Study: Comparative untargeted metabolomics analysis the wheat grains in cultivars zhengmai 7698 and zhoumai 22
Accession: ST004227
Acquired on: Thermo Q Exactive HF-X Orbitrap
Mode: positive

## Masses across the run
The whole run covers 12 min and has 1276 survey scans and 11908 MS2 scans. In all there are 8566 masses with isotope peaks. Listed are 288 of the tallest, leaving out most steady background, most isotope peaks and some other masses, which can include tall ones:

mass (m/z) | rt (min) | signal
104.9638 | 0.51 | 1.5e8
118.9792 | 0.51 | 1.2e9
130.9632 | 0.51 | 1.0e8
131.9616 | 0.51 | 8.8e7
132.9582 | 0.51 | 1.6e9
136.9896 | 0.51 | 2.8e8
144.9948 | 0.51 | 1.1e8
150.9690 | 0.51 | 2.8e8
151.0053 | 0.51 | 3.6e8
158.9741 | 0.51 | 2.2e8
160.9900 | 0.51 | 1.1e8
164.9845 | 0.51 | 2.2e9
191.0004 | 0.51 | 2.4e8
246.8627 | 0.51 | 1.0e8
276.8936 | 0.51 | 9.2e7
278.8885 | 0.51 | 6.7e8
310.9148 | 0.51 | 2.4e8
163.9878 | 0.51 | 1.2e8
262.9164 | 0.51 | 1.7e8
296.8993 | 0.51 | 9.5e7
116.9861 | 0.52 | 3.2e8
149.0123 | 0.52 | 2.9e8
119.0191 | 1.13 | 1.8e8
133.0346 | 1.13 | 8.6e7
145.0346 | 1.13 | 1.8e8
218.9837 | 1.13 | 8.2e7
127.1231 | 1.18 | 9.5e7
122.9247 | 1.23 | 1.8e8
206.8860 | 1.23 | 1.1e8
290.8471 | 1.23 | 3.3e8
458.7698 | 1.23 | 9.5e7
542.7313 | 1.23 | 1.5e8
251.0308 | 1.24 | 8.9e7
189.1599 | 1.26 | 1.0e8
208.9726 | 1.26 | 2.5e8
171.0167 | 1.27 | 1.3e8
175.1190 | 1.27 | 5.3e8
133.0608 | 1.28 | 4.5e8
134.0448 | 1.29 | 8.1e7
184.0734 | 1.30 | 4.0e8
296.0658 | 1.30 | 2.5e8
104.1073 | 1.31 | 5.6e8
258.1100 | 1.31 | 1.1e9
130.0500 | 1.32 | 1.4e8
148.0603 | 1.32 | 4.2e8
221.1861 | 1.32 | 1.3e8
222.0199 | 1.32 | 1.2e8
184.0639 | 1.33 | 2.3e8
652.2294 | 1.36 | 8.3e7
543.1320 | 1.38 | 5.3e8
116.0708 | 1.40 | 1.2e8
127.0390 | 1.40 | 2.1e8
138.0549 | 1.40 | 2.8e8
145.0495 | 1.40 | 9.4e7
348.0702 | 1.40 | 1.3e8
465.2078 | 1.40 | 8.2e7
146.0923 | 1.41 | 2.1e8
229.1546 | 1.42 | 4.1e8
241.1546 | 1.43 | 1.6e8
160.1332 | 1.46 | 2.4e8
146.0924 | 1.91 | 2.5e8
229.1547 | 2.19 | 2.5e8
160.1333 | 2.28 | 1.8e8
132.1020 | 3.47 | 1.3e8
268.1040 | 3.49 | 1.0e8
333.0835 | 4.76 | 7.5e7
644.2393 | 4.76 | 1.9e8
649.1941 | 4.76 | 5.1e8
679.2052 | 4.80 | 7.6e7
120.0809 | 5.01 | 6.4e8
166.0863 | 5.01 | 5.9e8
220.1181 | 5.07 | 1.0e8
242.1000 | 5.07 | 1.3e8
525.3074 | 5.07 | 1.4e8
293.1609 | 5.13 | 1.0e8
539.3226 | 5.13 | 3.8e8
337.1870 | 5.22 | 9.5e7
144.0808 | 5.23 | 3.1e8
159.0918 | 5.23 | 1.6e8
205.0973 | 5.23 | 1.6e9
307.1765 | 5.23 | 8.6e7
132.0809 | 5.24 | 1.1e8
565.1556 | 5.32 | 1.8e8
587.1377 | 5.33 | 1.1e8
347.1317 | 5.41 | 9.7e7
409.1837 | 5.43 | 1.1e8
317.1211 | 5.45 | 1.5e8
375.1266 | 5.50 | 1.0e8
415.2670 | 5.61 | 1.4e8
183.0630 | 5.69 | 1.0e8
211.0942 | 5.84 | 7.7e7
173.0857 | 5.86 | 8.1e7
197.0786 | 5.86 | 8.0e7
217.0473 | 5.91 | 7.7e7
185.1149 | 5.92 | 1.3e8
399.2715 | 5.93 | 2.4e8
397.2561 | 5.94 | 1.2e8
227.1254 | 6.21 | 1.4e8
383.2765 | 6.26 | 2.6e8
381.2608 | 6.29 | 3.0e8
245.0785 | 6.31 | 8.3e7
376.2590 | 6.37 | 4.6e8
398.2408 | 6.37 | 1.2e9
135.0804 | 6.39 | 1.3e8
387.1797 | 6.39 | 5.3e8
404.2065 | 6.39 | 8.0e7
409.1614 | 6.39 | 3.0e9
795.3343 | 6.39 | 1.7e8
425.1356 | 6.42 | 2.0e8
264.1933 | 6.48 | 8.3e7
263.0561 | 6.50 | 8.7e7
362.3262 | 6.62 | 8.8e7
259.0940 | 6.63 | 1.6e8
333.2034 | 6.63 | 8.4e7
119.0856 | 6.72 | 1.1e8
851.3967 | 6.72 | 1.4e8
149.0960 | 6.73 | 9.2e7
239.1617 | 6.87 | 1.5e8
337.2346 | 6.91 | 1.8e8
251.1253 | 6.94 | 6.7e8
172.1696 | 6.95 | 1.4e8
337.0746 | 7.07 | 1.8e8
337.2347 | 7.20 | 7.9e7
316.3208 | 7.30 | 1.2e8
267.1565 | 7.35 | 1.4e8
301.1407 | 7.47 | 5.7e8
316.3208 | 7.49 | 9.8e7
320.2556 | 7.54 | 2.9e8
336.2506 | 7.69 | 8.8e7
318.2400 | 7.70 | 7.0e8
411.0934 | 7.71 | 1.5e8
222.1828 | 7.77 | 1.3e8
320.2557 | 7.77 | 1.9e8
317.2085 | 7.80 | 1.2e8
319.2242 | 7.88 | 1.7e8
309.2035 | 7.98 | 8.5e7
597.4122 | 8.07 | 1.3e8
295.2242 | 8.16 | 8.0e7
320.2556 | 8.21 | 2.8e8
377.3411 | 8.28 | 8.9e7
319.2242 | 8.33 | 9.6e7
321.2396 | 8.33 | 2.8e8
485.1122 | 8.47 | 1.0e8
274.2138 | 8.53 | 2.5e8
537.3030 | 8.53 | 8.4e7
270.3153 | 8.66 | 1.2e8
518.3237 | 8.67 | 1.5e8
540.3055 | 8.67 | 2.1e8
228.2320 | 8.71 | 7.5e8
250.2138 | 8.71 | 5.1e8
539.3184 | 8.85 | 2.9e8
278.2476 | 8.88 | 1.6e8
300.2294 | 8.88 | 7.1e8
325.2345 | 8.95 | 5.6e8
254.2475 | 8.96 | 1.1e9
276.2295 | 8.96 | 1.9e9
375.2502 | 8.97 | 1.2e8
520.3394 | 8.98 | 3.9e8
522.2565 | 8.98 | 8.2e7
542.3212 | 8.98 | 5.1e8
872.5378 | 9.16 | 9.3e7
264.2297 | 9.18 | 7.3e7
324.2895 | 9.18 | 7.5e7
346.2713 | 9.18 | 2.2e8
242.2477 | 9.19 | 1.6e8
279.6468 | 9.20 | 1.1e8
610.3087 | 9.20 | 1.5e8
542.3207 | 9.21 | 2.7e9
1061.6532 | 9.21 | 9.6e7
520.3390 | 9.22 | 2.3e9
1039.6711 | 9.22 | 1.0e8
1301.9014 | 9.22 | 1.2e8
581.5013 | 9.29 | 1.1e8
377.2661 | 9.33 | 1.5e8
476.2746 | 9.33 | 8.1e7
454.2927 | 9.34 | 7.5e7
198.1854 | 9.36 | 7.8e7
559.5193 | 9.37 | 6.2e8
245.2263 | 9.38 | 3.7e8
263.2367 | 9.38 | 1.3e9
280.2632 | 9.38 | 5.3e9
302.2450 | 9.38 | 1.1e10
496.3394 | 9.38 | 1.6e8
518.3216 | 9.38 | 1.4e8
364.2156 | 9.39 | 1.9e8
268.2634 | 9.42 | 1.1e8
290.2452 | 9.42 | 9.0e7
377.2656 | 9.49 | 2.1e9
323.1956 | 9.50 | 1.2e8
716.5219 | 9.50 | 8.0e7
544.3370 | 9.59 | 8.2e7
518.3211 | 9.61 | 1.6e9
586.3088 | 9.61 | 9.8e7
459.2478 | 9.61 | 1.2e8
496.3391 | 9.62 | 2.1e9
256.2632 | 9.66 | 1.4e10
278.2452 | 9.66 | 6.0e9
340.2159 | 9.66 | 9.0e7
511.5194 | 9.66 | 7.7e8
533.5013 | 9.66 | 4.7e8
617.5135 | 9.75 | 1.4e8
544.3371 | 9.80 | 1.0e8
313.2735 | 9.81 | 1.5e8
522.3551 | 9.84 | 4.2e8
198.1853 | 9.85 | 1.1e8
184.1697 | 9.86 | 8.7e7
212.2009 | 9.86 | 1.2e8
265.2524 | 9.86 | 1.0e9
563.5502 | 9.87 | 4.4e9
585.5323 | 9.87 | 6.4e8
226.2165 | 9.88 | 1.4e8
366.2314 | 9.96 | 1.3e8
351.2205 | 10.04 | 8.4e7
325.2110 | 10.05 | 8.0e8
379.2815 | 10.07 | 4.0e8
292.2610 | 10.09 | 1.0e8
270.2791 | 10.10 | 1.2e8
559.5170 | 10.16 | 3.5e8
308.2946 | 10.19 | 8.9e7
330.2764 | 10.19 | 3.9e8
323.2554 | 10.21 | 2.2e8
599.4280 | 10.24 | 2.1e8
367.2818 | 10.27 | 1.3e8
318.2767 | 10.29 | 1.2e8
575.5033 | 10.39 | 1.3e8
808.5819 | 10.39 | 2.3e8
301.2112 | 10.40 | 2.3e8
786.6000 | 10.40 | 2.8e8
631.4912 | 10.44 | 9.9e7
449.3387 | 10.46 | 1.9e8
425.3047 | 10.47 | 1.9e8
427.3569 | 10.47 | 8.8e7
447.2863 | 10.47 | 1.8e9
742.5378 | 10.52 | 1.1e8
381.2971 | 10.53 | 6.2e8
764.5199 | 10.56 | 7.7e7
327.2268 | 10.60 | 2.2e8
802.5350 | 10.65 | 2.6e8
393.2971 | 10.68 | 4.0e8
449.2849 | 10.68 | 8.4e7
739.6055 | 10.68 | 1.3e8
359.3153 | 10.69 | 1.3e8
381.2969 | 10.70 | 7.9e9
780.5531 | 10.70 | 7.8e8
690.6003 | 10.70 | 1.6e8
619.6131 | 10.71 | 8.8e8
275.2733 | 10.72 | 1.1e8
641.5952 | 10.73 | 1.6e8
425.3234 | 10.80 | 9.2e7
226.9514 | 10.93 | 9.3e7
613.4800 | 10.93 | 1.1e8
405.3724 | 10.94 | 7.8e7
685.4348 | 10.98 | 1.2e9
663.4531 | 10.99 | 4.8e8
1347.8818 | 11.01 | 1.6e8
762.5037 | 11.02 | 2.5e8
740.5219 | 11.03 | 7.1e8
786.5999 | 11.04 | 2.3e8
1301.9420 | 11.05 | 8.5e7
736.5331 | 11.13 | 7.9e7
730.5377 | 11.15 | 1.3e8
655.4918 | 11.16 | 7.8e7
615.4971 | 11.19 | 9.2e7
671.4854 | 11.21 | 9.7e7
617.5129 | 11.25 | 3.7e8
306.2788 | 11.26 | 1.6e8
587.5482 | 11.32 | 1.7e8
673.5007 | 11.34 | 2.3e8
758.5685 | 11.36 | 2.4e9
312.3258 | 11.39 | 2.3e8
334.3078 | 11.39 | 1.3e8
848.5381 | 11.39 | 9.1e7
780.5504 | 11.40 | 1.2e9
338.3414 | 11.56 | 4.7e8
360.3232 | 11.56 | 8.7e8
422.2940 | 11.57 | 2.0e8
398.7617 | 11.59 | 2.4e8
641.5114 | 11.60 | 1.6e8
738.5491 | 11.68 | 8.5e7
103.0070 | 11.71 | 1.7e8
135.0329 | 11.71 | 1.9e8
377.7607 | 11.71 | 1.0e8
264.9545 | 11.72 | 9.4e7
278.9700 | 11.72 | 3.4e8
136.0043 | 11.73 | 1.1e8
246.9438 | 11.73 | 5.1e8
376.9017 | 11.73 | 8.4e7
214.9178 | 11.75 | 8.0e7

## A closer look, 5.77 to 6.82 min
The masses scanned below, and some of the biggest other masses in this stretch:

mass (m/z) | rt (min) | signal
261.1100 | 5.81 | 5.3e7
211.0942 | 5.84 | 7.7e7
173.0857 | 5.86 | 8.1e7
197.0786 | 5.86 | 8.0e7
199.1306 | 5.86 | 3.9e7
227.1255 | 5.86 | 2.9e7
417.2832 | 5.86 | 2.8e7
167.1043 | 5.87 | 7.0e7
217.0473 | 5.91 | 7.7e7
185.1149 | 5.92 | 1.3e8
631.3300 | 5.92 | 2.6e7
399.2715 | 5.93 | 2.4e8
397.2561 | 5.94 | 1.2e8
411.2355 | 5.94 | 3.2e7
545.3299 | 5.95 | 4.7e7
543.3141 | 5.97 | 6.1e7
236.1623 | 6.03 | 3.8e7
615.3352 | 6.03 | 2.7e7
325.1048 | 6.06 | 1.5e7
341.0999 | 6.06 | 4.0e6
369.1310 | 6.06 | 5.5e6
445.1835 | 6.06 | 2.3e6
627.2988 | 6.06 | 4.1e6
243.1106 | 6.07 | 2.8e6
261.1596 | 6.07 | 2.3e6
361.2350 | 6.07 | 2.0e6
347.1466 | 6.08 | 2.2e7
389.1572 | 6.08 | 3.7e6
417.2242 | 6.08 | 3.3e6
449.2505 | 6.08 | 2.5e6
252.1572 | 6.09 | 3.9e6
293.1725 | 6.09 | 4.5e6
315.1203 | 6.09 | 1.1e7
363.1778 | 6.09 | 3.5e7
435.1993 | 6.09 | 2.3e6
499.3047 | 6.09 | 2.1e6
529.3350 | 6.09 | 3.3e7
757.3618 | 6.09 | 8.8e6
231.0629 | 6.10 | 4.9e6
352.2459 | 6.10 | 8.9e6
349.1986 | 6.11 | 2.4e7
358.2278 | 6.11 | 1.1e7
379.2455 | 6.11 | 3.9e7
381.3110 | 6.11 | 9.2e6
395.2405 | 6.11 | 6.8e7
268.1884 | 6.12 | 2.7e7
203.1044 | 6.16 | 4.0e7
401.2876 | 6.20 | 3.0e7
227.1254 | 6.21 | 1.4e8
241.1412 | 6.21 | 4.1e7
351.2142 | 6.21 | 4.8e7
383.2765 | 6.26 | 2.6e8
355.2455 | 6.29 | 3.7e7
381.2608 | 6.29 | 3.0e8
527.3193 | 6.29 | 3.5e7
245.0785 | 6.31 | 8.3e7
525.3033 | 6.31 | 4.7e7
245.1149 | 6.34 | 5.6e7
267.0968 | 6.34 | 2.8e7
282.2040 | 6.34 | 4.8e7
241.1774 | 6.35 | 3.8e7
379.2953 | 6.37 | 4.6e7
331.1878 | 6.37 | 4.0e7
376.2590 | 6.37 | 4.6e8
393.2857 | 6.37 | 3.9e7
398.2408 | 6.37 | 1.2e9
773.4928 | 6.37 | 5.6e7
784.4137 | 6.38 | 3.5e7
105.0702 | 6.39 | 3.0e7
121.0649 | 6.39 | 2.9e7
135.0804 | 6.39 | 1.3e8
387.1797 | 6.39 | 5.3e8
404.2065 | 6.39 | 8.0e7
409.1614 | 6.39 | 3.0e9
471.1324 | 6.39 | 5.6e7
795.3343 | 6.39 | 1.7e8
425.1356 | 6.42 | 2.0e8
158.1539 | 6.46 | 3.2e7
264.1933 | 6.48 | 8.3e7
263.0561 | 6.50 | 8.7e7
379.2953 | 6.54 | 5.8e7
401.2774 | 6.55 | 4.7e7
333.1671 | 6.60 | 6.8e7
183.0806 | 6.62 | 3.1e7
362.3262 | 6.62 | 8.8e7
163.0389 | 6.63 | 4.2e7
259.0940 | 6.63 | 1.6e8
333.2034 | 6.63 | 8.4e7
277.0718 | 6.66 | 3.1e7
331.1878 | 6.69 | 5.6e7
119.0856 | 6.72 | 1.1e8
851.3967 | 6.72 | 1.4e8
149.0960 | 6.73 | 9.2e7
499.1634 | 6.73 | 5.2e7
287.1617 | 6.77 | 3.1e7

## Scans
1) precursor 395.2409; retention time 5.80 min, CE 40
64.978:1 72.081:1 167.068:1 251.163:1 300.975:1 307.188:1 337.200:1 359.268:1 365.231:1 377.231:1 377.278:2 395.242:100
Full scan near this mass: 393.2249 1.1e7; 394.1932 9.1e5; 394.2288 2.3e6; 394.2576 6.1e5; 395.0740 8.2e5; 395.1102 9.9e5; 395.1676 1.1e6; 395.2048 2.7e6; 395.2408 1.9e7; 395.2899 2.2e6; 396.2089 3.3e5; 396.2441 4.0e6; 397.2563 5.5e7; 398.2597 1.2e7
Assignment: Ion formula probably C20H36NaO6+.

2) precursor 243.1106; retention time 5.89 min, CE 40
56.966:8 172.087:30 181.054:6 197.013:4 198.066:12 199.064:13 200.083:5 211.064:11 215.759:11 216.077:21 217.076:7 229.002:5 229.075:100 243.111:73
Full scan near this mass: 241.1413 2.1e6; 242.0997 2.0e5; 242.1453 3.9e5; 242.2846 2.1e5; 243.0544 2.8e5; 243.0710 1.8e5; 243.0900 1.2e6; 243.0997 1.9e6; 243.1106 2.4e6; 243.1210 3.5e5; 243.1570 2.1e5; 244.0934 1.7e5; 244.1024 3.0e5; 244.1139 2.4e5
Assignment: Ion formula probably C12H16N2NaO2+. This ion alone may not settle the call. The spectrum may be mixed.

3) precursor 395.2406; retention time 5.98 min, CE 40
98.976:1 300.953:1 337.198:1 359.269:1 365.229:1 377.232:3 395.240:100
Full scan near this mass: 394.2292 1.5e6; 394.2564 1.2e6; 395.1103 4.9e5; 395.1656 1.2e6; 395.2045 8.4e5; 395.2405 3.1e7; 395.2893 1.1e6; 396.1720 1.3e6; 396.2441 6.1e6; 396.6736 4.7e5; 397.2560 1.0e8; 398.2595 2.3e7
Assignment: Ion formula probably C20H36NaO6+.

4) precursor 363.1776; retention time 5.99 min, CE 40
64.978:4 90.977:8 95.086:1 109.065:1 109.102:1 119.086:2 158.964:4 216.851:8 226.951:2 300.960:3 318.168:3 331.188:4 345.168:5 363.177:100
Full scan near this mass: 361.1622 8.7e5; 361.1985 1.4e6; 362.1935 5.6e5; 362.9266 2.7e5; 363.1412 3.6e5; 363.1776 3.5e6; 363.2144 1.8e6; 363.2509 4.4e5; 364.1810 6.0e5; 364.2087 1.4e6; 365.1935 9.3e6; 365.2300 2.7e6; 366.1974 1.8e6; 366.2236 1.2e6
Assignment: Losses from the precursor: H2O to 345.168. Small ions: 119.086 C9H11+, 109.102 C8H13+, 109.065 C7H9O+, 95.086 C7H11+. Formula: undetermined. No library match.

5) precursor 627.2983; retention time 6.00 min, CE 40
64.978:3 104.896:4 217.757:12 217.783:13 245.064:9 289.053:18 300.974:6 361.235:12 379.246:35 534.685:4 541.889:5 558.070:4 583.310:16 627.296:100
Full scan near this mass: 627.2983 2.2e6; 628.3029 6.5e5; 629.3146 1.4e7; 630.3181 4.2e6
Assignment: Losses from the precursor: CO2 to 583.310. Ranked ion formulas (unconfirmed): C25H48N4O12P+ 0.32. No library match.

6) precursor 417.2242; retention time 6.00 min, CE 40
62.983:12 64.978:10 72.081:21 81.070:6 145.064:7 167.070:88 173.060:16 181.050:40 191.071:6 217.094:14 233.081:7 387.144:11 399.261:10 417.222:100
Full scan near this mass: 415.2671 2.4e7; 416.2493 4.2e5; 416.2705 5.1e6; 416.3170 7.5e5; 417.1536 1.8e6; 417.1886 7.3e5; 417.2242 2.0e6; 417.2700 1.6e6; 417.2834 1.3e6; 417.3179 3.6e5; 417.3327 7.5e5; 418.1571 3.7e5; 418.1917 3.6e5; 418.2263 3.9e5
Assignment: Small ions: 81.070 C6H9+, 72.081 C4H10N+. Formula: undetermined. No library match. The spectrum may be mixed.

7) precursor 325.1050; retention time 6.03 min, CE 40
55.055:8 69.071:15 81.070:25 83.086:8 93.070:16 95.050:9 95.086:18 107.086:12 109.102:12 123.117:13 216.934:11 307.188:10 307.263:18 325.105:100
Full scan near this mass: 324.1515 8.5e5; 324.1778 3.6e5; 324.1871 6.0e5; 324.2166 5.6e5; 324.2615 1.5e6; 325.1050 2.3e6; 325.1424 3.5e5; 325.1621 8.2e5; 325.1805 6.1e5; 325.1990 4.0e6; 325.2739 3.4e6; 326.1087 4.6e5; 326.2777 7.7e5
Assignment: C17H18NaO5+; most likely C17H18O5 as [M+Na]+. No structure assigned. The spectrum may be mixed.
Peak assignments:
55.055 = C4H7+
69.071 = C5H9+
81.070 = C6H9+
83.086 = C6H11+
93.070 = C7H9+
95.050 = C6H7O+
95.086 = C7H11+
107.086 = C8H11+
109.102 = C8H13+
123.117 = C9H15+
325.105 = precursor

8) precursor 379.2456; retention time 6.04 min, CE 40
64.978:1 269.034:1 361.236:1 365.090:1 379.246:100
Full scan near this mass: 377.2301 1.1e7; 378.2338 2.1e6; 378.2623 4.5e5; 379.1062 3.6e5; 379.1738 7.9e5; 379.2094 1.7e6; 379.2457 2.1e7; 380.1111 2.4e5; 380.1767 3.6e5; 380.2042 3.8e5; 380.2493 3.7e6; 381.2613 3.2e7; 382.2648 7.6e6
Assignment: Ion formula probably C20H36NaO5+. This scan alone may not settle the call.

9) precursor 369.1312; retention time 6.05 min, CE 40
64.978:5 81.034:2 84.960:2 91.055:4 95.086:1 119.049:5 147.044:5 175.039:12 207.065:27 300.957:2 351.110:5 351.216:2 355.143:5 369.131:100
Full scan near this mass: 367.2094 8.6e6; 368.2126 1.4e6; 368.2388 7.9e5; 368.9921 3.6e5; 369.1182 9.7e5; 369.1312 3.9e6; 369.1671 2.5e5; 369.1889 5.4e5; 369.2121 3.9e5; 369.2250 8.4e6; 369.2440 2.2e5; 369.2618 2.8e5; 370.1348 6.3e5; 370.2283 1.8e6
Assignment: Ion formula probably C19H22NaO6+. This spectrum alone may not be enough to confirm it. The spectrum may be mixed.
Chance of each structure for C19H22O6 [M+Na]+:
0.06 CCC(C)C(=O)OC1c2c(ccc3ccc(=O)oc23)OC(C)(C)C1O
0.03 CC(C)CC(=O)OC1c2c(ccc3ccc(=O)oc23)OC(C)(C)C1O
0.03 CCC(C)C(=O)OC1C(O)c2c(ccc3ccc(=O)oc23)OC1(C)C
0.88 not listed
Peak assignments:
81.034 = C5H5O+
91.055 = C7H7+
95.086 = C7H11+
119.049 = C8H7O+
147.044 = C9H7O2+
175.039 = C10H7O3+
207.065 = C11H11O4+
369.131 = precursor

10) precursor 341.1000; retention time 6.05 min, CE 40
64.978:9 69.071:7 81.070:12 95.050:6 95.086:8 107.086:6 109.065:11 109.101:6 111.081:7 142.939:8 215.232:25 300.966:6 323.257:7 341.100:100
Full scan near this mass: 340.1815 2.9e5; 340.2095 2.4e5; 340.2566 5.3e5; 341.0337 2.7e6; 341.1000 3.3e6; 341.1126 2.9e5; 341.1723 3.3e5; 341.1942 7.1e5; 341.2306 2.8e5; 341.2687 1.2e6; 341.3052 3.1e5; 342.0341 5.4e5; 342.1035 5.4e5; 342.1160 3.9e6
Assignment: C17H18NaO6+; most likely C17H18O6 as [M+Na]+. No structure assigned. The spectrum may be mixed.
Peak assignments:
69.071 = C5H9+
81.070 = C6H9+
95.050 = C6H7O+
95.086 = C7H11+
107.086 = C8H11+
109.065 = C7H9O+
109.101 = C8H13+
111.081 = C7H11O+
341.100 = precursor

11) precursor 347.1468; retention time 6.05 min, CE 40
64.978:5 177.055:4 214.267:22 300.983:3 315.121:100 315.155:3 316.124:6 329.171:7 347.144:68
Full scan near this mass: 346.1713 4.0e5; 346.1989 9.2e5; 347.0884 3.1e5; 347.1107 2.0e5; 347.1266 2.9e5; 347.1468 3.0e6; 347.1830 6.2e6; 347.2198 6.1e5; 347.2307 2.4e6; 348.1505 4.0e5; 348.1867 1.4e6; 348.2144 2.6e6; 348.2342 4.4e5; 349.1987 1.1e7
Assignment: C17H24NaO6+; most likely C17H24O6 as [M+Na]+. No structure assigned. The spectrum may be mixed.
Peak assignments:
315.121 = C16H20NaO5+ (CH4O lost)
347.144 = precursor

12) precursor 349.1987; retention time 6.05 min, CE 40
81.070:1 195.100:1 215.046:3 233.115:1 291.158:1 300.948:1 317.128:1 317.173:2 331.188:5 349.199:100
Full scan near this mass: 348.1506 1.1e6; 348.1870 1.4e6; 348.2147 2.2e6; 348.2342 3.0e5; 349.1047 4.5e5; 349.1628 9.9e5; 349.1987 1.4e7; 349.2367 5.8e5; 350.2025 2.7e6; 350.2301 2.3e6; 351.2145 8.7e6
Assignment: Ion formula probably C18H30NaO5+.
Peak assignments:
81.070 = C6H9+
195.100 = C9H16NaO3+
233.115 = C12H18NaO3+
291.158 = C15H24NaO4+ (C3H6O lost)
317.173 = C17H26NaO4+ (CH4O lost)
331.188 = C18H28NaO4+ (H2O lost)
349.199 = precursor

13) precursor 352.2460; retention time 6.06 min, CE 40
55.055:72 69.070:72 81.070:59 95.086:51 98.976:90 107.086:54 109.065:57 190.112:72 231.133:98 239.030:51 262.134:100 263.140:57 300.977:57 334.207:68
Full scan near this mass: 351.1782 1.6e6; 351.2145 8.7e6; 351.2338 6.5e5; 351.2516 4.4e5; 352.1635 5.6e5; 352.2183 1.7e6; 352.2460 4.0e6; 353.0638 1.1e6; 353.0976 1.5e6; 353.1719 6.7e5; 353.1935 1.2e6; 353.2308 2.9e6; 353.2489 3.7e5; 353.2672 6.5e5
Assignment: Small ions: 109.065 C7H9O+, 107.086 C8H11+, 95.086 C7H11+, 81.070 C6H9+, 69.070 C5H9+, 55.055 C4H7+. Formula: undetermined. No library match.

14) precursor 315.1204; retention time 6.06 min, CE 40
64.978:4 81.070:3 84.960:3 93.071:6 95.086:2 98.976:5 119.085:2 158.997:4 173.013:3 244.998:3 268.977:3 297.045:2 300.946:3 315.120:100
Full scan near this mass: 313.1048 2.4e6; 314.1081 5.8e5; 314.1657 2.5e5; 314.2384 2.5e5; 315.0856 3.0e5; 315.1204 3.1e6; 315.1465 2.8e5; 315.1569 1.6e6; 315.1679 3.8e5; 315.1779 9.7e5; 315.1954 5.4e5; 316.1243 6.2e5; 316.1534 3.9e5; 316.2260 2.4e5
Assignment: Ion formula probably C16H20NaO5+. This ion alone may not settle the call. The spectrum may be mixed.

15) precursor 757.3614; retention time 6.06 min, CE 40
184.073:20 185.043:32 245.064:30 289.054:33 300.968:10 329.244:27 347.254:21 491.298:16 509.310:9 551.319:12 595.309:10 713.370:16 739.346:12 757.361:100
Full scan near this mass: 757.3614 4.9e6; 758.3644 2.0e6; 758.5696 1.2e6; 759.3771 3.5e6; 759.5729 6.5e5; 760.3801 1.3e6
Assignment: Losses from the precursor: C6H10O5 to 595.309. Formula: undetermined. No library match.

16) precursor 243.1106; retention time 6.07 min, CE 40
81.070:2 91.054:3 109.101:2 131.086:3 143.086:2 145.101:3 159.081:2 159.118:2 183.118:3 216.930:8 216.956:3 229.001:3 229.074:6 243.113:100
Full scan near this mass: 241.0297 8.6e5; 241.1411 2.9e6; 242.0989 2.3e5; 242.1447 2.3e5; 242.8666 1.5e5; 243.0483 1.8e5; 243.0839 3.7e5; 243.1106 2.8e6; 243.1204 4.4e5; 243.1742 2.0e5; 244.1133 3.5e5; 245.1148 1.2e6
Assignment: Ion formula probably C12H16N2NaO2+. This ion alone may not settle the call.

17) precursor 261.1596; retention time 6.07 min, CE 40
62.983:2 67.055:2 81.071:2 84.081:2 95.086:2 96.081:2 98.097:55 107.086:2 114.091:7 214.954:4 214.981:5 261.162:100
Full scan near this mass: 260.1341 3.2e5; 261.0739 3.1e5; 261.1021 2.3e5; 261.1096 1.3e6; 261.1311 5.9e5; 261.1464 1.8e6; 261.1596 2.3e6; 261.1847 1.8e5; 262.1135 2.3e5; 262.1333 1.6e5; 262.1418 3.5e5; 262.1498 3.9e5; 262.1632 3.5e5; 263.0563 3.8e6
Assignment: C15H21N2O2+; most likely C15H20N2O2 as [M+H]+. No structure assigned.
Peak assignments:
98.097 = C6H12N+
114.091 = C6H12NO+
261.162 = precursor

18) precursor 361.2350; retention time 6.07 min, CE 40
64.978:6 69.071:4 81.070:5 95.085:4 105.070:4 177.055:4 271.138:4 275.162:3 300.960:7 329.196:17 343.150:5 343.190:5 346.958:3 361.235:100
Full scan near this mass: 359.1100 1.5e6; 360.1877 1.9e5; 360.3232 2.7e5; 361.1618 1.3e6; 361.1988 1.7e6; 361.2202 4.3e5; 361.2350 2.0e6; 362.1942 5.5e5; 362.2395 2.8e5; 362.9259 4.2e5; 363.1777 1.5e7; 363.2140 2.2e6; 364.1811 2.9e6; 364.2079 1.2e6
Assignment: Ion formula probably C20H34NaO4+. The spectrum may be mixed.

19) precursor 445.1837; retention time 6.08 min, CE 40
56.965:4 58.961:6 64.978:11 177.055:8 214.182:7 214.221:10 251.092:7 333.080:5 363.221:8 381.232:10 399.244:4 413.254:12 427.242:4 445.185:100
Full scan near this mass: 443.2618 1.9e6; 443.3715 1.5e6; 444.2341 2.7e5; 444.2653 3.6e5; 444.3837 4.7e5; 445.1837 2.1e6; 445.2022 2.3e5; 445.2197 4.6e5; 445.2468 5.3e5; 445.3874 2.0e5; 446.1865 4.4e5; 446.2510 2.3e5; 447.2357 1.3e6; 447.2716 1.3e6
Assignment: Ion formula probably C22H30NaO8+.

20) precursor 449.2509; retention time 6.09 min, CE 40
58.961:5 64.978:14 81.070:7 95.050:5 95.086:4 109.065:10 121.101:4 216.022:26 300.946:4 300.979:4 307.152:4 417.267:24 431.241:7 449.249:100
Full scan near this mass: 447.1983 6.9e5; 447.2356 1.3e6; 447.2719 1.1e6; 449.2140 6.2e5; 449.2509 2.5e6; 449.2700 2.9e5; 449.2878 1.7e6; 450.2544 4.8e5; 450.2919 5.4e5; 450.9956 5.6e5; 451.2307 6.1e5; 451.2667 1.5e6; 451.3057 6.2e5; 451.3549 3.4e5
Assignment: Small ions: 121.101 C9H13+, 95.086 C7H11+, 95.050 C6H7O+, 81.070 C6H9+. Formula: undetermined. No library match. The spectrum may be mixed.

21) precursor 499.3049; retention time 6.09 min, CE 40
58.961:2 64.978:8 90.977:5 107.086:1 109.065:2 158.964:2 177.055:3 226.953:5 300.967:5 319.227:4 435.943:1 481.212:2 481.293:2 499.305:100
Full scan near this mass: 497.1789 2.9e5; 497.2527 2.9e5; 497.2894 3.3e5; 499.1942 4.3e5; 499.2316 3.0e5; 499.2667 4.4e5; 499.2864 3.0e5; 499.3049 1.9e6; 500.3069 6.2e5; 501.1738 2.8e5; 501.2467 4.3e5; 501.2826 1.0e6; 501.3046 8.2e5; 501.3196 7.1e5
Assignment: Small ions: 109.065 C7H9O+, 107.086 C8H11+. Formula: undetermined. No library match.

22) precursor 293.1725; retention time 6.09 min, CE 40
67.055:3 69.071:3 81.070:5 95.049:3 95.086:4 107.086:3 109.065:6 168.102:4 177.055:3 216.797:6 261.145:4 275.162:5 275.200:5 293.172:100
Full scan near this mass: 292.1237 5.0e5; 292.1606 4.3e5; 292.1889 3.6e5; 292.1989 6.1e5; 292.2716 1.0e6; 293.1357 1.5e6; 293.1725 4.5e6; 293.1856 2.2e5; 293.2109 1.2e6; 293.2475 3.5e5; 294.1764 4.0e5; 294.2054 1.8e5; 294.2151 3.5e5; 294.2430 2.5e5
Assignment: C15H26NaO4+; most likely C15H26O4 as [M+Na]+. No structure assigned.
Peak assignments:
67.055 = C5H7+
69.071 = C5H9+
81.070 = C6H9+
95.049 = C6H7O+
95.086 = C7H11+
107.086 = C8H11+
109.065 = C7H9O+
275.162 = C15H24NaO3+ (H2O lost)
293.172 = precursor

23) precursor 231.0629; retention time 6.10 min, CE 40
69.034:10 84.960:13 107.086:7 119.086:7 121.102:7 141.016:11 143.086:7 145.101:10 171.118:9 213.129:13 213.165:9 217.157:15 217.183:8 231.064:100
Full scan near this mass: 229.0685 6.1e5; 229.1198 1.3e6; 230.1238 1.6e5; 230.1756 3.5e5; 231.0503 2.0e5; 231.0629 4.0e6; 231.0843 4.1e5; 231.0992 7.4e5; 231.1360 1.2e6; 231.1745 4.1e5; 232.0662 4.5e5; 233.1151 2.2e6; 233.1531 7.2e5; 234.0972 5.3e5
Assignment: Ion formula C11H12NaO4+; adduct and structure open. This ion alone may not settle the call.

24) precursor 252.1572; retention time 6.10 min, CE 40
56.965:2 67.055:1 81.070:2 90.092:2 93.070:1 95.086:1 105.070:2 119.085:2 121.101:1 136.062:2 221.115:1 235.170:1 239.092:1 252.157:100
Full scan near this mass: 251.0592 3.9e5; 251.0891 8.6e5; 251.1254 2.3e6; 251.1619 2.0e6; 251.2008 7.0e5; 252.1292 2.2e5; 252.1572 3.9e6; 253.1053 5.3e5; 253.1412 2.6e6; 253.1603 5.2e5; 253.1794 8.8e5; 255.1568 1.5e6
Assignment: Ion formula probably C12H23NNaO3+. This ion alone may not settle the call.
Peak assignments:
67.055 = C5H7+
81.070 = C6H9+
90.092 = C4H12NO+
93.070 = C7H9+
95.086 = C7H11+
105.070 = C8H9+
119.085 = C9H11+
121.101 = C9H13+
221.115 = C11H18NaO3+ (CH5N lost)
252.157 = precursor

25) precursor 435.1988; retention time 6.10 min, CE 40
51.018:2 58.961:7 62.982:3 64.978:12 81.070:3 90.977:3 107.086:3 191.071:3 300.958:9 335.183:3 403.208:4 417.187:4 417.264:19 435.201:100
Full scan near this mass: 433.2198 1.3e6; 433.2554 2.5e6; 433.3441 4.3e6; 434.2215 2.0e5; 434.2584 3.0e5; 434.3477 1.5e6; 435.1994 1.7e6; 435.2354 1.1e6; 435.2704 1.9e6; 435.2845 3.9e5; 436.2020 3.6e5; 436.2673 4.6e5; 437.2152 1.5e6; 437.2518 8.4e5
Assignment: Small ions: 107.086 C8H11+, 81.070 C6H9+. Formula: undetermined. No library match. The spectrum may be mixed.

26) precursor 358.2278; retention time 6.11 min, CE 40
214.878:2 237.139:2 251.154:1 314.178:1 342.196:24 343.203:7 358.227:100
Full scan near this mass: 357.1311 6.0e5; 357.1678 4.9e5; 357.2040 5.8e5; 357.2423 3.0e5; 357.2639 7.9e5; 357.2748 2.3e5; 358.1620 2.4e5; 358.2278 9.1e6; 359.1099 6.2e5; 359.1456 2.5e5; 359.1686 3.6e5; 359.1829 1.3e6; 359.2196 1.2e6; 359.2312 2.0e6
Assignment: Tentatively CNc1ccc(C(=C2C=CC(=[N+](C)C)C=C2)c2ccc(N(C)C)cc2)cc1 (C24H28N3, [M]+).
Chance of each structure for C24H28N3 [M]+:
0.60 CNc1ccc(C(=C2C=CC(=[N+](C)C)C=C2)c2ccc(N(C)C)cc2)cc1
0.40 not listed
Peak assignments:
237.139 = C16H17N2+
342.196 = C23H24N3+ (CH4 lost)
358.227 = precursor

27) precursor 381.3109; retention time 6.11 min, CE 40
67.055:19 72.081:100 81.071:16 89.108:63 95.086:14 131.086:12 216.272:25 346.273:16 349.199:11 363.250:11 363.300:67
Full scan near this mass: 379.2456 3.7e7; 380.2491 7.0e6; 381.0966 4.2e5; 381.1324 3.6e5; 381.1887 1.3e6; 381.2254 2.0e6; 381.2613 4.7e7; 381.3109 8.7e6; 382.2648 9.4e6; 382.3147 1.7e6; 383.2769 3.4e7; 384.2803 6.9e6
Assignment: C22H41N2O3+; most likely C22H40N2O3 as [M+H]+. No structure assigned. The spectrum may be mixed.
Chance of each structure for C22H40N2O3 [M+H]+:
0.11 CCCCCC(O)C=CC1CCC(=O)C1CCCCC(=O)NCCCCN (in silico)
0.89 not listed
Peak assignments:
67.055 = C5H7+
72.081 = C4H10N+
81.071 = C6H9+
89.108 = C4H13N2+
95.086 = C7H11+
131.086 = C10H11+

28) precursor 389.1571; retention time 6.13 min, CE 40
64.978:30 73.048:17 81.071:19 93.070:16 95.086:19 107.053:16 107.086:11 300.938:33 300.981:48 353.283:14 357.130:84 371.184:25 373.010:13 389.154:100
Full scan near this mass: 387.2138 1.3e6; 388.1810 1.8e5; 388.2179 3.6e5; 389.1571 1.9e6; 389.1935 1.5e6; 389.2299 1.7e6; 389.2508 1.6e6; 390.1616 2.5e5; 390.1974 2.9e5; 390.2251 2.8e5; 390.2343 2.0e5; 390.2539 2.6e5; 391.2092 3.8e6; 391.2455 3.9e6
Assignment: Ion formula probably C19H26NaO7+. This scan alone may not settle the call. The spectrum may be mixed.

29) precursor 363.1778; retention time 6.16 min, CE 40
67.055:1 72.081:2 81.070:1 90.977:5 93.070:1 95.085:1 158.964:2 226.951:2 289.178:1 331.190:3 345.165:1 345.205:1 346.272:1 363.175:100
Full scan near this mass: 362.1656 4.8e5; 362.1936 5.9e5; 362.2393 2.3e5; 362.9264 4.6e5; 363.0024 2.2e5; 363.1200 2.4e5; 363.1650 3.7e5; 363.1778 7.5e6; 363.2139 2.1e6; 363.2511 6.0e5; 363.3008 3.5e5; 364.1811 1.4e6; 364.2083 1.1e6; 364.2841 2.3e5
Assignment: Losses from the precursor: C2H2O3 to 289.178. Small ions: 95.085 C7H11+, 93.070 C7H9+, 81.070 C6H9+, 72.081 C4H10N+, 67.055 C5H7+. Formula: undetermined. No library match.

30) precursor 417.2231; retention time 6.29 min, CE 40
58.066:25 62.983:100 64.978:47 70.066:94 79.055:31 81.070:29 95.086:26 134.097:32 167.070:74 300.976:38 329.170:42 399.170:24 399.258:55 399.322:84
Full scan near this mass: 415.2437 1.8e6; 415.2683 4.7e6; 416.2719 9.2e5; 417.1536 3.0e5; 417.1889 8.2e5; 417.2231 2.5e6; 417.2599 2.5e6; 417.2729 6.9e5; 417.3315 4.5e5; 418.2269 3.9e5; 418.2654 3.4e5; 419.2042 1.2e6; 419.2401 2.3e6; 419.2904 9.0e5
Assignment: Small ions: 134.097 C9H12N+, 95.086 C7H11+, 81.070 C6H9+, 79.055 C6H7+, 70.066 C4H8N+, 58.066 C3H8N+. Often a marker: 70.066 (proline immonium); isomers are possible. Formula: undetermined. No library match. The spectrum may be mixed.

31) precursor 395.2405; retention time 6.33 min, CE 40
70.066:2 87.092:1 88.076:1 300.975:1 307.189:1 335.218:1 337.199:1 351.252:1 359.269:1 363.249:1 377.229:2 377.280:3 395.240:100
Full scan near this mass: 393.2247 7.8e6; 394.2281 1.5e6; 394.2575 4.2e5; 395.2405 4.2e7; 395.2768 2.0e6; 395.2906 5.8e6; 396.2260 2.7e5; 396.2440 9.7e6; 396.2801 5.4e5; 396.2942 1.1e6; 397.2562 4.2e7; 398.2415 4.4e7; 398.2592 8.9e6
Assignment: Losses from the precursor: CO2 to 351.252. Small ions: 88.076 C4H10NO+, 87.092 C4H11N2+, 70.066 C4H8N+. Often a marker: 70.066 (proline immonium); isomers are possible. Formula: undetermined. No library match.

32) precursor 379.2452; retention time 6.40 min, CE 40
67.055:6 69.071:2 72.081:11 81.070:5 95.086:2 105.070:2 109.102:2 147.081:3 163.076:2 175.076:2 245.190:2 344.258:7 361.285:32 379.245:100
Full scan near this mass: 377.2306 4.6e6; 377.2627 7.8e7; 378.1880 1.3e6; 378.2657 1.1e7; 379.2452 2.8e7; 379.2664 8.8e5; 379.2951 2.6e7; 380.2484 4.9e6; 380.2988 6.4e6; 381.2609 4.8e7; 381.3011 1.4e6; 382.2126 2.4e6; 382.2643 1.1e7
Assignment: Ion formula C20H36NaO5+; adduct and structure open. This scan alone may not settle the call.

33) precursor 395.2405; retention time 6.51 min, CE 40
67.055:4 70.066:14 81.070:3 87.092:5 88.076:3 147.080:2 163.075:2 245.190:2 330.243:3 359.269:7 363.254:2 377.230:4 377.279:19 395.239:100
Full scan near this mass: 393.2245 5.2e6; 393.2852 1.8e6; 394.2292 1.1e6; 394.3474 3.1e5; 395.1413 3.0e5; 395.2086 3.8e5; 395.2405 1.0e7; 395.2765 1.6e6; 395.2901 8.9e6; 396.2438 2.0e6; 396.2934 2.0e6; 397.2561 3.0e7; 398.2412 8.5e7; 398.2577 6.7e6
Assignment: Small ions: 88.076 C4H10NO+, 87.092 C4H11N2+, 81.070 C6H9+, 70.066 C4H8N+, 67.055 C5H7+. Often a marker: 70.066 (proline immonium); isomers are possible. Formula: undetermined. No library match. The spectrum may be mixed.

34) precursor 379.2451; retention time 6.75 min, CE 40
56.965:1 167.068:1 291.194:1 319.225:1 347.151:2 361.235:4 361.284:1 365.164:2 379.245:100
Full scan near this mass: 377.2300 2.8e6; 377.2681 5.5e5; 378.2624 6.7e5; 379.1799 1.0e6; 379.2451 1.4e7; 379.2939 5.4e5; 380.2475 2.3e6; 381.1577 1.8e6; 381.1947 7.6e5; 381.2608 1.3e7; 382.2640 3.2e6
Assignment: Ion formula probably C20H36NaO5+. This scan alone may not settle the call.

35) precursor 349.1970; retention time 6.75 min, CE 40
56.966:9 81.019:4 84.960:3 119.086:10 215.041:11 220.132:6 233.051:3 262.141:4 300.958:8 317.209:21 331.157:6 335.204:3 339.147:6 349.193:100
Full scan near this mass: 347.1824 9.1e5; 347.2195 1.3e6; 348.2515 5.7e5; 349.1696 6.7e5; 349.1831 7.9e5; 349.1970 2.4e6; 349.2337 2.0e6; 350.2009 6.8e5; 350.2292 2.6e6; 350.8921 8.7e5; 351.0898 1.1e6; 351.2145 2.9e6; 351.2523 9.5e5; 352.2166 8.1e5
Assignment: Small ions: 119.086 C9H11+. Formula: undetermined. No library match. The spectrum may be mixed.

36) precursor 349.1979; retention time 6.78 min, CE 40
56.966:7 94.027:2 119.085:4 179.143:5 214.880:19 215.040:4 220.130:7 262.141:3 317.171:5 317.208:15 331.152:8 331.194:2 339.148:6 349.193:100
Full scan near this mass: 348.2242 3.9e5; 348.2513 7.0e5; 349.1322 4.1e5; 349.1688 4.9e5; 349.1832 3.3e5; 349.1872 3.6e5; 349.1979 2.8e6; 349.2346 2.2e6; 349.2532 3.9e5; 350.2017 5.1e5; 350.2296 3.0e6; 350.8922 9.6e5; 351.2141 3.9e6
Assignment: Small ions: 119.085 C9H11+. Formula: undetermined. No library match. The spectrum may be mixed.

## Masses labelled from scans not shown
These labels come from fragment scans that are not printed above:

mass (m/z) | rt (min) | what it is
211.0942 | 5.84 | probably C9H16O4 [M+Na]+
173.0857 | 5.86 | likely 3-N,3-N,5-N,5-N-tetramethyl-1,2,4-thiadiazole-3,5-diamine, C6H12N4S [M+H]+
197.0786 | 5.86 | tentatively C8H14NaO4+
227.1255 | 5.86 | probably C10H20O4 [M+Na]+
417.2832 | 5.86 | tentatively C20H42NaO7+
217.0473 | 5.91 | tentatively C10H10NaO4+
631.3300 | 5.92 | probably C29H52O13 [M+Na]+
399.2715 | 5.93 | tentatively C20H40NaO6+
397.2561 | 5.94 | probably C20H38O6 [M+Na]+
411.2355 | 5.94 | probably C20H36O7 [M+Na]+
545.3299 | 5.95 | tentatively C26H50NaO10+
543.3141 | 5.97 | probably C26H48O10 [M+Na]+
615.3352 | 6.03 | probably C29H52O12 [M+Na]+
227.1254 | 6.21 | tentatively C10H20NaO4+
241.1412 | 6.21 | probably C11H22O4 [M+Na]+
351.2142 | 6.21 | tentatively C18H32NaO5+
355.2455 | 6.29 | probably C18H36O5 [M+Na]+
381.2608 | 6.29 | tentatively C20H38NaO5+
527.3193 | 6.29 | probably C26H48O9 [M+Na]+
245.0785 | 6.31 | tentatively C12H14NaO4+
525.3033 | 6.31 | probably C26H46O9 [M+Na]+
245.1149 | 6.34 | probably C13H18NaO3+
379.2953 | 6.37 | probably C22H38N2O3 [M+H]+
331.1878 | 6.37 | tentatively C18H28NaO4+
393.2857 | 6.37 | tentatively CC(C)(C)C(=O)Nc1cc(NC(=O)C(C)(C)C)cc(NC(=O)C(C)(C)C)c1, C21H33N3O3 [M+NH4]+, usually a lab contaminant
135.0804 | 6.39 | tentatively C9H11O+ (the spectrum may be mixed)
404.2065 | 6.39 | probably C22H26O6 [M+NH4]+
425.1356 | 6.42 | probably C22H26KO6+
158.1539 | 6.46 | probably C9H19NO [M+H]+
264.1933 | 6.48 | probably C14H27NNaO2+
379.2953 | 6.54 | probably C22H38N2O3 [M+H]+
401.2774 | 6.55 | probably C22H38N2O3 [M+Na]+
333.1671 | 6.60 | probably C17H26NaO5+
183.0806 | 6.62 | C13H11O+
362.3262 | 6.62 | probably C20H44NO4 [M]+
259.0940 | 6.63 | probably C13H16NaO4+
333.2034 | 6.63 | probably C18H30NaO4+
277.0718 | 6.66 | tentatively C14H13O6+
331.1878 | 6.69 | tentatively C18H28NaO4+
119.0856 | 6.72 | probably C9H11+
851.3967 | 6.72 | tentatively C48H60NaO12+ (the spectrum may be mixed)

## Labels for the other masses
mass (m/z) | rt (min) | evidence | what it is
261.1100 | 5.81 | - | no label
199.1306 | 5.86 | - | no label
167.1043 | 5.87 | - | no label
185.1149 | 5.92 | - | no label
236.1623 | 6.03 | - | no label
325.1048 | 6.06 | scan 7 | probably C17H18O5 [M+Na]+ (the spectrum may be mixed)
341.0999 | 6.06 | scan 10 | probably C17H18O6 [M+Na]+ (the spectrum may be mixed)
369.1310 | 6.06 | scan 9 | tentatively C19H22NaO6+ (the spectrum may be mixed)
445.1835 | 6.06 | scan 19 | tentatively C22H30NaO8+
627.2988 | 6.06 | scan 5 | no label
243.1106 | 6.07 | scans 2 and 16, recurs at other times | tentatively C12H16N2NaO2+ (the spectrum may be mixed) (perhaps background, or a peak's tail)
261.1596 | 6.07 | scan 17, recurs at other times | probably C15H20N2O2 [M+H]+ (perhaps background, or a peak's tail)
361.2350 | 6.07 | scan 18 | tentatively C20H34NaO4+ (the spectrum may be mixed)
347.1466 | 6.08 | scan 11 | probably C17H24O6 [M+Na]+ (the spectrum may be mixed)
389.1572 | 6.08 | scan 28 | tentatively C19H26NaO7+ (the spectrum may be mixed)
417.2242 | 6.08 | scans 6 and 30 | no label
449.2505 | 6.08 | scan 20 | no label
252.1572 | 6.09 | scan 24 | tentatively C12H23NNaO3+
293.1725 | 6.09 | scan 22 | probably C15H26O4 [M+Na]+
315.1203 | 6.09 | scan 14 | tentatively C16H20NaO5+ (the spectrum may be mixed)
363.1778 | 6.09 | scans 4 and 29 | no label
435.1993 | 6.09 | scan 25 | no label
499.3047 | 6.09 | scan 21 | no label
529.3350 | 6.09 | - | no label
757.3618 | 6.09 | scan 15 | no label
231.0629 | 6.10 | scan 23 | probably C11H12NaO4+
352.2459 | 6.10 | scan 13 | no label
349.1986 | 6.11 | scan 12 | tentatively C18H30NaO5+
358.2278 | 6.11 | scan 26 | tentatively CNc1ccc(C(=C2C=CC(=[N+](C)C)C=C2)c2ccc(N(C)C)cc2)cc1, C24H28N3 [M]+, usually a lab contaminant
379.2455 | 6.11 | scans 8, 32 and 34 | tentatively C20H36NaO5+
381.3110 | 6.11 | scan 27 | probably C22H40N2O3 [M+H]+ (the spectrum may be mixed)
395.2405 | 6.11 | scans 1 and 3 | tentatively C20H36NaO6+
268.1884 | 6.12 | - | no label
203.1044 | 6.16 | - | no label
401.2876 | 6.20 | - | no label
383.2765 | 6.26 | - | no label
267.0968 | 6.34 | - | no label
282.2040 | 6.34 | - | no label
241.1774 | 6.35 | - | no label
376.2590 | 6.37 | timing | probably [M+H]+ of the molecule that gives 393.2857 (C21H33N3O3), usually a lab contaminant
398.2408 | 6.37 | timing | probably [M+Na]+ of the molecule that gives 393.2857 (C21H33N3O3), usually a lab contaminant
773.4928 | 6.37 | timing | probably [2M+Na]+ of the molecule that gives 393.2857 (C21H33N3O3), usually a lab contaminant
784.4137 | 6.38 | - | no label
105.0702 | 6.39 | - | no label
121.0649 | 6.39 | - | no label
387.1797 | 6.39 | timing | probably [M+H]+ of the molecule that gives 404.2065 (C22H26O6)
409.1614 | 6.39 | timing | probably [M+Na]+ of the molecule that gives 404.2065 (C22H26O6)
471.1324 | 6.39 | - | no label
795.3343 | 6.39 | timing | probably [2M+Na]+ of the molecule that gives 404.2065 (C22H26O6)
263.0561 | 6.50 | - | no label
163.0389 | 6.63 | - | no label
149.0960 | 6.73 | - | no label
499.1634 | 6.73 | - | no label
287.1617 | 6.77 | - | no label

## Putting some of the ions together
- At 6.37 min, 4 masses probably come from one molecule, tentatively CC(C)(C)C(=O)Nc1cc(NC(=O)C(C)(C)C)cc(NC(=O)C(C)(C)C)c1 (C21H33N3O3), usually a lab contaminant: 393.2857 [M+NH4]+, 376.2590 [M+H]+, 398.2408 [M+Na]+ and 773.4928 [2M+Na]+.
- At 6.39 min, 4 masses probably come from one molecule, C22H26O6: 404.2065 [M+NH4]+, 387.1797 [M+H]+, 409.1614 [M+Na]+ and 795.3343 [2M+Na]+.